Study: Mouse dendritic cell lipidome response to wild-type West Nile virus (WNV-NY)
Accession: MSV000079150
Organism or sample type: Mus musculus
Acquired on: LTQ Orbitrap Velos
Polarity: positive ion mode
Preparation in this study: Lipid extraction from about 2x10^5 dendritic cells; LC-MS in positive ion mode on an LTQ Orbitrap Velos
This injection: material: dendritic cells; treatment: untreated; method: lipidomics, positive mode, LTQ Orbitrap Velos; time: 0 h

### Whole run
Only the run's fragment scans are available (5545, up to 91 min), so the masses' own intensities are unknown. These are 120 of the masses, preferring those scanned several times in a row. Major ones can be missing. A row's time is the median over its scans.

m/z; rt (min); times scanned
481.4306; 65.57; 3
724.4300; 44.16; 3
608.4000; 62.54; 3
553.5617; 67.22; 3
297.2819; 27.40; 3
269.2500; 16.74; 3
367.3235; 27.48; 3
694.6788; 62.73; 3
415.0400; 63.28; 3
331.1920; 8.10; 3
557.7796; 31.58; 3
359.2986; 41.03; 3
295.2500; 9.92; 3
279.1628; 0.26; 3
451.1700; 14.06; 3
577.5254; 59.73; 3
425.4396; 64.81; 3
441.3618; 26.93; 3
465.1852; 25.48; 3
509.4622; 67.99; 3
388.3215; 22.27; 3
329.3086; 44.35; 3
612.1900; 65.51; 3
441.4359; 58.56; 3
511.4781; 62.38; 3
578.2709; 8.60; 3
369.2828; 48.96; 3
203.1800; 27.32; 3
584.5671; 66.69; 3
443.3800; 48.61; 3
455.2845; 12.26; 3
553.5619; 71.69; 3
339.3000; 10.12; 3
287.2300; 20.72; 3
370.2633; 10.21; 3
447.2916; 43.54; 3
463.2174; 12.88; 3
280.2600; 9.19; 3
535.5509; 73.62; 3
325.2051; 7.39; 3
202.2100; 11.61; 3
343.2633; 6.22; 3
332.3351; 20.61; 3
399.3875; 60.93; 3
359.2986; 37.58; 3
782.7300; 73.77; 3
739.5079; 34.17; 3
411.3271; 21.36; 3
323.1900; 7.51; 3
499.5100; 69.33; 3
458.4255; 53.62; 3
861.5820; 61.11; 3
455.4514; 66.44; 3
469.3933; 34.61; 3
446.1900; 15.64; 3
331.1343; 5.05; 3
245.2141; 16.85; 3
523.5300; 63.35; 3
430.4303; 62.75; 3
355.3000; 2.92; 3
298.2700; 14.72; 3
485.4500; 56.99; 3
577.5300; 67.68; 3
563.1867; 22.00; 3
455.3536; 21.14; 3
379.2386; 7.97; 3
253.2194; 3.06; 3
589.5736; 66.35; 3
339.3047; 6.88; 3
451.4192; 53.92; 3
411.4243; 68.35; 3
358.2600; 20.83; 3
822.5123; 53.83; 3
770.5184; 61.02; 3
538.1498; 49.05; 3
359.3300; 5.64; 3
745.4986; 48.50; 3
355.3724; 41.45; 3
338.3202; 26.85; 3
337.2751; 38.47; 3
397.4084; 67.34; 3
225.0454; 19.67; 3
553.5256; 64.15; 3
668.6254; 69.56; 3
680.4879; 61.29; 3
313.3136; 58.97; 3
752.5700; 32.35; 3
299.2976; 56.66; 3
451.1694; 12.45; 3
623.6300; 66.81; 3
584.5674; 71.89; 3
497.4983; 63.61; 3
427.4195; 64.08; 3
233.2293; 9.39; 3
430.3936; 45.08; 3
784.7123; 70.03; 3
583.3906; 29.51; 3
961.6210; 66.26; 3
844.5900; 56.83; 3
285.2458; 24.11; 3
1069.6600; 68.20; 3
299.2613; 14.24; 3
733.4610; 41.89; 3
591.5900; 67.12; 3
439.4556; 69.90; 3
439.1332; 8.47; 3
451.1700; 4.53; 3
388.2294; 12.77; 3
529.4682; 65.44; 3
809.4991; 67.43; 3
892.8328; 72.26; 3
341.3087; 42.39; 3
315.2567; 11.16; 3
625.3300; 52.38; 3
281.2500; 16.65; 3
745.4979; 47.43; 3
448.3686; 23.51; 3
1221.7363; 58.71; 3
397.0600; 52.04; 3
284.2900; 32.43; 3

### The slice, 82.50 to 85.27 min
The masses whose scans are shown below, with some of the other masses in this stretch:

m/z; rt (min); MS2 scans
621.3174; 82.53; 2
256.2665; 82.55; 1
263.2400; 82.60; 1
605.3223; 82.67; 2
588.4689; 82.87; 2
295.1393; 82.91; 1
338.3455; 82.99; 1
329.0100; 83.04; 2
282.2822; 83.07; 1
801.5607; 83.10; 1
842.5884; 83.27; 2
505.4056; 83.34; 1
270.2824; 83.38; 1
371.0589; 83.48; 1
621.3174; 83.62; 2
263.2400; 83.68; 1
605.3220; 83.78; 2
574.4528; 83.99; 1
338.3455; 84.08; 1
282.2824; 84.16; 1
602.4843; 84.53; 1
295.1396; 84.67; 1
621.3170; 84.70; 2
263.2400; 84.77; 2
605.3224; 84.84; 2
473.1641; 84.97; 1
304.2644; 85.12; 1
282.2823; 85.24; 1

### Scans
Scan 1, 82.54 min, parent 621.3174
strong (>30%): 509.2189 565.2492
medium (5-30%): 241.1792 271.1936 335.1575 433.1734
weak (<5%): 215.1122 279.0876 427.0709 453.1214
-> Likely formula C33H50O7P2 ([M+H]+, ion C33H51O7P2+). A better scan would help confirm this.
Chance of each structure for C33H50O7P2 [M+H]+:
- CC(C)(C)c1ccc(OP2OCC3(CO2)COP(=O)(Oc2ccc(C(C)(C)C)cc2C(C)(C)C)OC3)c(C(C)(C)C)c1: 0.29
- CC(C)(C)c1ccc(OP2(=O)OCC3(CO2)COP(=O)(c2ccc(C(C)(C)C)cc2C(C)(C)C)OC3)c(C(C)(C)C)c1 (in silico): 0.03
- none of these: 0.68
Peak assignments:
- 565.2492 C29H43O7P2+ (C4H8 lost)
- 433.1734 C23H31O4P2+
- 271.1936 C15H27O4+

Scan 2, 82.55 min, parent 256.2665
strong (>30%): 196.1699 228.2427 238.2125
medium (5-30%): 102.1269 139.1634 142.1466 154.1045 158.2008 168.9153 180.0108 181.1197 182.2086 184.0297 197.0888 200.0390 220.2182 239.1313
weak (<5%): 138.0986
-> Ion formula probably C16H34NO+. A better scan would help confirm this. Much of the strong signal is not assigned to this ion.

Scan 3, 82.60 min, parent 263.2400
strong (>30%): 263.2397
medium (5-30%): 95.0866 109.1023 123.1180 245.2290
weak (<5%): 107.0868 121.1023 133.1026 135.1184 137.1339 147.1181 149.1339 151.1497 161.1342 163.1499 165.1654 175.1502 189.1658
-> Likely formula C18H32O2 ([M+H-H2O]+, ion C18H31O+). Class: Fatty Acyls.
Peak assignments:
- 263.2397 C18H31O+ precursor
- 245.2290 C18H29+ (H2O lost)
- 189.1658 C14H21+ (C4H10O lost)
- 175.1502 C13H19+ (C5H12O lost)
- 165.1654 C12H21+ (C6H10O lost)
- 163.1499 C12H19+
- 161.1342 C12H17+
- 151.1497 C11H19+
- 149.1339 C11H17+
- 147.1181 C11H15+
- 137.1339 C10H17+
- 135.1184 C10H15+
- 133.1026 C10H13+
- 123.1180 C9H15+
- 121.1023 C9H13+
- 109.1023 C8H13+
- 107.0868 C8H11+
- 95.0866 C7H11+

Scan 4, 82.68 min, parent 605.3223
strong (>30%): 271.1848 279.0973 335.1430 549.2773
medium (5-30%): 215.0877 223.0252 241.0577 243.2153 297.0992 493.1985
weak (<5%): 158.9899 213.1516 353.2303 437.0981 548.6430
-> Ion formula C33H51O6P2+; adduct and structure open. A better scan would help confirm this.

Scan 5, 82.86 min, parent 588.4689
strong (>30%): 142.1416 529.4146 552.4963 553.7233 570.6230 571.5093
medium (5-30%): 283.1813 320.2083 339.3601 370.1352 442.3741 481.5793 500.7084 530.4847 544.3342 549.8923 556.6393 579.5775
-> Ion formula probably C36H62NO5+. A better scan would help confirm this. Much of the strong signal is not assigned to this ion.

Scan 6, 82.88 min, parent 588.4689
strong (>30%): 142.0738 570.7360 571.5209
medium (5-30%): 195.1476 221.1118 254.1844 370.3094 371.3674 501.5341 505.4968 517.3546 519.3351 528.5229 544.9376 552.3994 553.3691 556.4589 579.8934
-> Ion formula probably C36H62NO5+. A better scan would help confirm this.

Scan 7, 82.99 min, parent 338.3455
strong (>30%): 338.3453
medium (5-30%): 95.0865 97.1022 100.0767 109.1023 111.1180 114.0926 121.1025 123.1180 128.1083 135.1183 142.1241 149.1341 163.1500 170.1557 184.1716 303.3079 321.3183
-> A weak lead: FA 22:1 amide, C22H43NO, [M+H]+.
Peak assignments:
- 338.3453 C22H44NO+ precursor
- 321.3183 C22H41O+ (NH3 lost)
- 303.3079 C22H39+ (H2O + NH3 lost)
- 184.1716 C11H22NO+
- 170.1557 C10H20NO+
- 163.1500 C12H19+
- 149.1341 C11H17+
- 142.1241 C8H16NO+
- 135.1183 C10H15+
- 128.1083 C7H14NO+
- 123.1180 C9H15+
- 121.1025 C9H13+
- 114.0926 C6H12NO+
- 111.1180 C8H15+
- 109.1023 C8H13+
- 100.0767 C5H10NO+
- 97.1022 C7H13+
- 95.0865 C7H11+

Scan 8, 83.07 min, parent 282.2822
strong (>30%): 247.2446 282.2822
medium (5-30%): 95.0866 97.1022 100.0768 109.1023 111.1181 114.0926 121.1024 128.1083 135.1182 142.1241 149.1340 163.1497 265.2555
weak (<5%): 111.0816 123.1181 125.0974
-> Likely the lipid FA 18:1 amide (C18H35NO, [M+H]+).
Peak assignments:
- 282.2822 C18H36NO+ precursor
- 265.2555 C18H33O+ (NH3 lost)
- 247.2446 C18H31+ (H2O + NH3 lost)
- 149.1340 C11H17+
- 142.1241 C8H16NO+
- 135.1182 C10H15+
- 128.1083 C7H14NO+
- 125.0974 C8H13O+
- 123.1181 C9H15+
- 121.1024 C9H13+
- 114.0926 C6H12NO+
- 111.1181 C8H15+
- 111.0816 C7H11O+
- 109.1023 C8H13+
- 100.0768 C5H10NO+
- 97.1022 C7H13+
- 95.0866 C7H11+

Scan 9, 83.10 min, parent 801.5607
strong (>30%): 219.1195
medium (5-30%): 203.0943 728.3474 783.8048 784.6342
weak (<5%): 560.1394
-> Likely Irganox 3114, CC(C)(C)c1cc(Cn2c(=O)n(Cc3cc(C(C)(C)C)c(O)c(C(C)(C)C)c3)c(=O)n(Cc3cc(C(C)(C)C)c(O)c(C(C)(C)C)c3)c2=O)cc(C(C)(C)C)c1O (C48H69N3O6, [M+NH4]+). A better scan would help confirm this.
Chance of each structure for C48H69N3O6 [M+NH4]+:
- Irganox 3114, CC(C)(C)c1cc(Cn2c(=O)n(Cc3cc(C(C)(C)C)c(O)c(C(C)(C)C)c3)c(=O)n(Cc3cc(C(C)(C)C)c(O)c(C(C)(C)C)c3)c2=O)cc(C(C)(C)C)c1O: 0.70
- none of these: 0.30
Peak assignments:
- 219.1195 C17H15+

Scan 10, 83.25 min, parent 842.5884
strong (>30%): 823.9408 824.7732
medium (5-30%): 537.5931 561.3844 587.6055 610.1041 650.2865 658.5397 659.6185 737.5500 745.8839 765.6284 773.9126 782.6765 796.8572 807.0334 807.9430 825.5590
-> Ion formula probably C50H76N5O6+. Another ion of the same compound would help confirm this. Much of the strong signal is not assigned to this ion.

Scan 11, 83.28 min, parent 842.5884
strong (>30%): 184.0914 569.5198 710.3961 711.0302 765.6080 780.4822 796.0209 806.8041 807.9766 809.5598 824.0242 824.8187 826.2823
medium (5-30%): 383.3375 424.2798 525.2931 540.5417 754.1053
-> Ion formula probably C50H76N5O6+. Another ion of the same compound would help confirm this.

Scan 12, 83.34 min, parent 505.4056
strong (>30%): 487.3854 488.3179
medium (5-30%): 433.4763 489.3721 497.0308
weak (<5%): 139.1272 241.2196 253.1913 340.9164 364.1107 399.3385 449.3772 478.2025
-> Ion formula probably C30H53N2O4+. A better scan would help confirm this.

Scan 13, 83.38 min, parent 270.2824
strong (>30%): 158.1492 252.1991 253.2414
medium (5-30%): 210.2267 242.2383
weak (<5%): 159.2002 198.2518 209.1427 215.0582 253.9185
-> Ion formula probably C17H36NO+. A better scan would help confirm this. Much of the strong signal is not assigned to this ion.

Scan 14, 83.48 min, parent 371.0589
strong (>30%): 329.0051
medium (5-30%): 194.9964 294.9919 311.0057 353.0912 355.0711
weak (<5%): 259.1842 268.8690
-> Reads as metal adduct ion. A better scan would help confirm this.

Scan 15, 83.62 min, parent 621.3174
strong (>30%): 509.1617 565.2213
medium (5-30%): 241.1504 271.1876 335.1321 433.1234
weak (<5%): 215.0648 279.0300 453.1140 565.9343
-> Ion formula C33H51O7P2+; adduct and structure open. A better scan would help confirm this. Much of the strong signal is not assigned to this ion.

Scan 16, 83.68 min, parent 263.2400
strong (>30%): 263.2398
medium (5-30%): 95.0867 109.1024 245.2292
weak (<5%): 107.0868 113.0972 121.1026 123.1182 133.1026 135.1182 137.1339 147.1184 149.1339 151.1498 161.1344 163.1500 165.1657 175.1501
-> Likely formula C18H32O2 ([M+H-H2O]+, ion C18H31O+). Class: Fatty Acyls.
Peak assignments:
- 263.2398 C18H31O+ precursor
- 245.2292 C18H29+ (H2O lost)
- 175.1501 C13H19+ (C5H12O lost)
- 165.1657 C12H21+ (C6H10O lost)
- 163.1500 C12H19+
- 161.1344 C12H17+
- 151.1498 C11H19+
- 149.1339 C11H17+
- 147.1184 C11H15+
- 137.1339 C10H17+
- 135.1182 C10H15+
- 133.1026 C10H13+
- 123.1182 C9H15+
- 121.1026 C9H13+
- 113.0972 C7H13O+
- 109.1024 C8H13+
- 107.0868 C8H11+
- 95.0867 C7H11+

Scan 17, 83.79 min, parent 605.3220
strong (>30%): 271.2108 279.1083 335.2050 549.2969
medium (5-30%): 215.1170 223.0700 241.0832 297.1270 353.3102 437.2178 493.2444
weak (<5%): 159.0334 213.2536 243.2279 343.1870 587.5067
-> Likely Bis (2,4-di-tert-butylphenyl) pentaerythritol diphosphite, CC(C)(C)c1ccc(OP2OCC3(CO2)COP(Oc2ccc(C(C)(C)C)cc2C(C)(C)C)OC3)c(C(C)(C)C)c1 (C33H50O6P2, [M+H]+). A better scan would help confirm this.
Chance of each structure for C33H50O6P2 [M+H]+:
- Bis (2,4-di-tert-butylphenyl) pentaerythritol diphosphite, CC(C)(C)c1ccc(OP2OCC3(CO2)COP(Oc2ccc(C(C)(C)C)cc2C(C)(C)C)OC3)c(C(C)(C)C)c1: 0.73
- none of these: 0.27
Peak assignments:
- 549.2969 C30H47O5P2+ (C3H4O lost)
- 271.2108 C19H27O+
- 159.0334 C3H13O3P2+

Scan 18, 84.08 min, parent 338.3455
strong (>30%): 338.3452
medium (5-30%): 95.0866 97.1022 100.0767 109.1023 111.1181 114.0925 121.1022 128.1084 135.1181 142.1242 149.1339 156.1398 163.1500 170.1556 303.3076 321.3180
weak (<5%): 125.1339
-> Ion formula probably C22H44NO+.
Peak assignments:
- 338.3452 C22H44NO+ precursor
- 321.3180 C22H41O+ (NH3 lost)
- 303.3076 C22H39+ (H2O + NH3 lost)
- 170.1556 C10H20NO+
- 163.1500 C12H19+
- 156.1398 C9H18NO+
- 149.1339 C11H17+
- 142.1242 C8H16NO+
- 135.1181 C10H15+
- 128.1084 C7H14NO+
- 125.1339 C9H17+
- 121.1022 C9H13+
- 114.0925 C6H12NO+
- 111.1181 C8H15+
- 109.1023 C8H13+
- 100.0767 C5H10NO+
- 97.1022 C7H13+
- 95.0866 C7H11+

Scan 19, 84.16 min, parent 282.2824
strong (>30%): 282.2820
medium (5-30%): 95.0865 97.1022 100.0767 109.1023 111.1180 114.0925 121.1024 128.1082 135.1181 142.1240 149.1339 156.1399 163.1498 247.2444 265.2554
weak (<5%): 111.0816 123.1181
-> Likely the lipid FA 18:1 amide (C18H35NO, [M+H]+).
Peak assignments:
- 282.2820 C18H36NO+ precursor
- 265.2554 C18H33O+ (NH3 lost)
- 247.2444 C18H31+ (H2O + NH3 lost)
- 156.1399 C9H18NO+
- 149.1339 C11H17+
- 142.1240 C8H16NO+
- 135.1181 C10H15+
- 128.1082 C7H14NO+
- 123.1181 C9H15+
- 121.1024 C9H13+
- 114.0925 C6H12NO+
- 111.1180 C8H15+
- 111.0816 C7H11O+
- 109.1023 C8H13+
- 100.0767 C5H10NO+
- 97.1022 C7H13+
- 95.0865 C7H11+

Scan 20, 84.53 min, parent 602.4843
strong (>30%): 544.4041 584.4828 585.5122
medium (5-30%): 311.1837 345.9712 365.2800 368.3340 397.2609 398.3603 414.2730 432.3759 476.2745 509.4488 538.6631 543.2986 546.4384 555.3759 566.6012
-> Ion formula probably C37H64NO5+. A better scan would help confirm this. Much of the strong signal is not assigned to this ion.

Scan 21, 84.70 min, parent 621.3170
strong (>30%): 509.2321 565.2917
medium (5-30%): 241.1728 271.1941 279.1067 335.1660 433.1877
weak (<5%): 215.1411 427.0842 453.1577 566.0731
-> Likely formula C33H50O7P2 ([M+H]+, ion C33H51O7P2+). A better scan would help confirm this.
Chance of each structure for C33H50O7P2 [M+H]+:
- CC(C)(C)c1ccc(OP2OCC3(CO2)COP(=O)(Oc2ccc(C(C)(C)C)cc2C(C)(C)C)OC3)c(C(C)(C)C)c1: 0.29
- CC(C)(C)c1ccc(OP2(=O)OCC3(CO2)COP(=O)(c2ccc(C(C)(C)C)cc2C(C)(C)C)OC3)c(C(C)(C)C)c1 (in silico): 0.03
- none of these: 0.68
Peak assignments:
- 565.2917 C30H47O6P2+ (C3H4O lost)
- 509.2321 C26H39O6P2+
- 271.1941 C15H27O4+

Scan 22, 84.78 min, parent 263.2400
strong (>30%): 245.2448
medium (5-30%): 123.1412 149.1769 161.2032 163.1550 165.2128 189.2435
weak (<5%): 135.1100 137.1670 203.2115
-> Ion formula C18H31O+; adduct and structure open. A better scan would help confirm this. Much of the strong signal is not assigned to this ion.

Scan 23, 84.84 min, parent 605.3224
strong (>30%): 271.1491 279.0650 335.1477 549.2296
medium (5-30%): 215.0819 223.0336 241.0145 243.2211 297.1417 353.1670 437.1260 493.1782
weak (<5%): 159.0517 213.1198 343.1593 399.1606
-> Ion formula C33H51O6P2+; adduct and structure open. A better scan would help confirm this.

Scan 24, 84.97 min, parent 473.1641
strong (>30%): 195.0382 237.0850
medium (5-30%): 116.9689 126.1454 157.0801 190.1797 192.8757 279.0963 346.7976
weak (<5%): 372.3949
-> Ion formula probably C23H26ClN4O5+. A better scan would help confirm this.

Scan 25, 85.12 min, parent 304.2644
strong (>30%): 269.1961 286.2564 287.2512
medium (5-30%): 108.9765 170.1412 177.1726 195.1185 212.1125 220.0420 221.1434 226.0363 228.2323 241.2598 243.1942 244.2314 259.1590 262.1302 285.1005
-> Ion formula probably C18H35NNaO+. Another ion of the same compound would help confirm this.

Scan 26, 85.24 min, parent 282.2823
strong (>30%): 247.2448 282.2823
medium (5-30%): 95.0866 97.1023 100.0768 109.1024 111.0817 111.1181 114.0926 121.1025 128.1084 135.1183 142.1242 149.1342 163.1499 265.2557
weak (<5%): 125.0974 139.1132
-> Likely the lipid FA 18:1 amide (C18H35NO, [M+H]+).
Peak assignments:
- 282.2823 C18H36NO+ precursor
- 265.2557 C18H33O+ (NH3 lost)
- 247.2448 C18H31+ (H2O + NH3 lost)
- 149.1342 C11H17+
- 142.1242 C8H16NO+
- 139.1132 C9H15O+
- 135.1183 C10H15+
- 128.1084 C7H14NO+
- 125.0974 C8H13O+
- 121.1025 C9H13+
- 114.0926 C6H12NO+
- 111.1181 C8H15+
- 111.0817 C7H11O+
- 109.1024 C8H13+
- 100.0768 C5H10NO+
- 97.1023 C7H13+
- 95.0866 C7H11+

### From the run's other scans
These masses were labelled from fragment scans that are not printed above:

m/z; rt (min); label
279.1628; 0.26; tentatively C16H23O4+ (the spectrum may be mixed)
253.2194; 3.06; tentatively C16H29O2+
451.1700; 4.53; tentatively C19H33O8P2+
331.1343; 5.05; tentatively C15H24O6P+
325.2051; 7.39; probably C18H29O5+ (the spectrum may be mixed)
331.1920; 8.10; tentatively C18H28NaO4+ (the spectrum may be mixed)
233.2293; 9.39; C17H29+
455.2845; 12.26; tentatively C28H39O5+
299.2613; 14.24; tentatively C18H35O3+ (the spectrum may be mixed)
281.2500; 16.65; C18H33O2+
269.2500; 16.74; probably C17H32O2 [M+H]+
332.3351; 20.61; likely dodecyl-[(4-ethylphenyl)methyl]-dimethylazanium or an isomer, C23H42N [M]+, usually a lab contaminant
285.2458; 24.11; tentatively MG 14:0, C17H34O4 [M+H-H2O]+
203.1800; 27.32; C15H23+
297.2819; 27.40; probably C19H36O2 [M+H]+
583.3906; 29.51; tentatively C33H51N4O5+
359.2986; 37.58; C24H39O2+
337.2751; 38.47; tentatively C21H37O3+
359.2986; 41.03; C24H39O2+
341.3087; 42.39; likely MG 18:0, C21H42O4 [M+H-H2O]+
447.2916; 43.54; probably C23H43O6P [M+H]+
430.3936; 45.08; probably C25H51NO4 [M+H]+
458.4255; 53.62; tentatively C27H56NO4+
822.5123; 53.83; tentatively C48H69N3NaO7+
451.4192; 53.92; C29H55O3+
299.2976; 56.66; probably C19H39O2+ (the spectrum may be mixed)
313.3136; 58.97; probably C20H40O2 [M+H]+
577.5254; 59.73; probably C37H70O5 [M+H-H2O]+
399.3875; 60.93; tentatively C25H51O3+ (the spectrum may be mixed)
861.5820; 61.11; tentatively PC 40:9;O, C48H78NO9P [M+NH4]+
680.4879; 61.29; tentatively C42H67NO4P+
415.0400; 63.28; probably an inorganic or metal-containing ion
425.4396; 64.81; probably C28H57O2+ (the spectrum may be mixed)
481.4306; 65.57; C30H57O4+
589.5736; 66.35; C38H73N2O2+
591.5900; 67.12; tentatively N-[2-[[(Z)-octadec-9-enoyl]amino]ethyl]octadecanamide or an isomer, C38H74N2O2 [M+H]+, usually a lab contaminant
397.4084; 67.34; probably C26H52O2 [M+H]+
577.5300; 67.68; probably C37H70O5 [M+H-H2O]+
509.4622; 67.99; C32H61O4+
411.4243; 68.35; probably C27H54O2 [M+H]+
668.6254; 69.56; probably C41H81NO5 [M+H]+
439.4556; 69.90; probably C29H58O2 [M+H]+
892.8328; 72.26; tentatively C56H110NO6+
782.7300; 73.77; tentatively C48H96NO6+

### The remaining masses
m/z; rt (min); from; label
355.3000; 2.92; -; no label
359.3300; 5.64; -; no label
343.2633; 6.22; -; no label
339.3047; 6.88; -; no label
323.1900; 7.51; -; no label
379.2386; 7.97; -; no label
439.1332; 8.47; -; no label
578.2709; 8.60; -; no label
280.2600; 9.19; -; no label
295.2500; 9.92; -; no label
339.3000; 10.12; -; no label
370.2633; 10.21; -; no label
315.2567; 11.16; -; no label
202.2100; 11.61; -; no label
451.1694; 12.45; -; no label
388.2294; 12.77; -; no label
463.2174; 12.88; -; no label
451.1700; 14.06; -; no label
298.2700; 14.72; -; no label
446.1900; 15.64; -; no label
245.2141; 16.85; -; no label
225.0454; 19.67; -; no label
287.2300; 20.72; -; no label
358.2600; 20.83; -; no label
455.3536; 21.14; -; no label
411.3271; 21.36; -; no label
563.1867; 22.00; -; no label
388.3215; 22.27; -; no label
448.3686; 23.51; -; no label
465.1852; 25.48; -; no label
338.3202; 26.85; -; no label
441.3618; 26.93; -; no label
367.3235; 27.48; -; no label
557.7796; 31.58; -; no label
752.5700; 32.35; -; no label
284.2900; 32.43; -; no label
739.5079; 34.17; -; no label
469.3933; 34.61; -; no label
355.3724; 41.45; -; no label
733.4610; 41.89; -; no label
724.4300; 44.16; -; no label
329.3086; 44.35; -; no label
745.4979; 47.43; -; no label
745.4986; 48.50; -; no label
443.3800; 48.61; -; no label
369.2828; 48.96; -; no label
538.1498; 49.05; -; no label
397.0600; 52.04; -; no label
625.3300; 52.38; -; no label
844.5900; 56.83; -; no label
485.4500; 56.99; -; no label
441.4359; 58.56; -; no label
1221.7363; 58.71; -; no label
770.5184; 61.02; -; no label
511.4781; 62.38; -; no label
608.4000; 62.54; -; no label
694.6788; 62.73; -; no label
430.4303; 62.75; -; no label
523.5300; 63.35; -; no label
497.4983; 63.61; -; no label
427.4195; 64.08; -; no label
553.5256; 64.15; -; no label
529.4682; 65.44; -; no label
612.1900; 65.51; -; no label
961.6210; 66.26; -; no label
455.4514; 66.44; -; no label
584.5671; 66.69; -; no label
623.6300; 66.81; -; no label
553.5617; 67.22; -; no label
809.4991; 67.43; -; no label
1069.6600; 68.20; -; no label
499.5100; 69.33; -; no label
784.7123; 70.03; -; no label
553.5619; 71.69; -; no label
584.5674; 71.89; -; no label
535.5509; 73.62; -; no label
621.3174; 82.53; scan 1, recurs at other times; probably C33H50O7P2 [M+H]+ (perhaps background, or a peak's tail)
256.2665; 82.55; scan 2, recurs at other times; tentatively C16H34NO+ (the spectrum may be mixed) (perhaps background, or a peak's tail)
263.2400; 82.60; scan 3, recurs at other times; probably C18H32O2 [M+H-H2O]+ (perhaps background, or a peak's tail)
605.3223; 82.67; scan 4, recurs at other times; probably C33H51O6P2+ (perhaps background, or a peak's tail)
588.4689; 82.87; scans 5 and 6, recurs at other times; tentatively C36H62NO5+ (the spectrum may be mixed) (perhaps background, or a peak's tail)
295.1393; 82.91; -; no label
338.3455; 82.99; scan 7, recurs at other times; tentatively FA 22:1 amide, C22H43NO [M+H]+, usually a lab contaminant (perhaps background, or a peak's tail)
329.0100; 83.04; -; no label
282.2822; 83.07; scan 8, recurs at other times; likely FA 18:1 amide, C18H35NO [M+H]+, usually a lab contaminant (perhaps background, or a peak's tail)
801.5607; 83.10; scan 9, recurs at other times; likely Irganox 3114, C48H69N3O6 [M+NH4]+, usually a lab contaminant (perhaps background, or a peak's tail)
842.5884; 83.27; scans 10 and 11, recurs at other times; tentatively C50H76N5O6+ (the spectrum may be mixed) (perhaps background, or a peak's tail)
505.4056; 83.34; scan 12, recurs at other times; tentatively C30H53N2O4+ (perhaps background, or a peak's tail)
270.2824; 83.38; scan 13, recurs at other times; tentatively C17H36NO+ (the spectrum may be mixed) (perhaps background, or a peak's tail)
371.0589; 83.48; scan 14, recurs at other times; probably a metal adduct ion (perhaps background, or a peak's tail)
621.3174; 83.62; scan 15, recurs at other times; probably C33H51O7P2+ (the spectrum may be mixed) (perhaps background, or a peak's tail)
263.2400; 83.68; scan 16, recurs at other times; probably C18H32O2 [M+H-H2O]+ (perhaps background, or a peak's tail)
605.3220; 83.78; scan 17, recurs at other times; likely Bis (2,4-di-tert-butylphenyl) pentaerythritol diphosphite, C33H50O6P2 [M+H]+, usually a lab contaminant (perhaps background, or a peak's tail)
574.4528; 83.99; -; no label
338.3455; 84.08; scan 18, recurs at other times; tentatively C22H44NO+ (perhaps background, or a peak's tail)
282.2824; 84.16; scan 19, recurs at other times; likely FA 18:1 amide, C18H35NO [M+H]+, usually a lab contaminant (perhaps background, or a peak's tail)
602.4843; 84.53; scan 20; tentatively C37H64NO5+ (the spectrum may be mixed)
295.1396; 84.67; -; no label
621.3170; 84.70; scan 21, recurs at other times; probably C33H50O7P2 [M+H]+ (perhaps background, or a peak's tail)
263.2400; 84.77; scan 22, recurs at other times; probably C18H31O+ (the spectrum may be mixed) (perhaps background, or a peak's tail)
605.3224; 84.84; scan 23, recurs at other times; probably C33H51O6P2+ (perhaps background, or a peak's tail)
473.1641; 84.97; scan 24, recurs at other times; tentatively C23H26ClN4O5+ (perhaps background, or a peak's tail)
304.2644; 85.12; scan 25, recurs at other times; tentatively C18H35NNaO+ (perhaps background, or a peak's tail)
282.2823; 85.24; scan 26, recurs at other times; likely FA 18:1 amide, C18H35NO [M+H]+, usually a lab contaminant (perhaps background, or a peak's tail)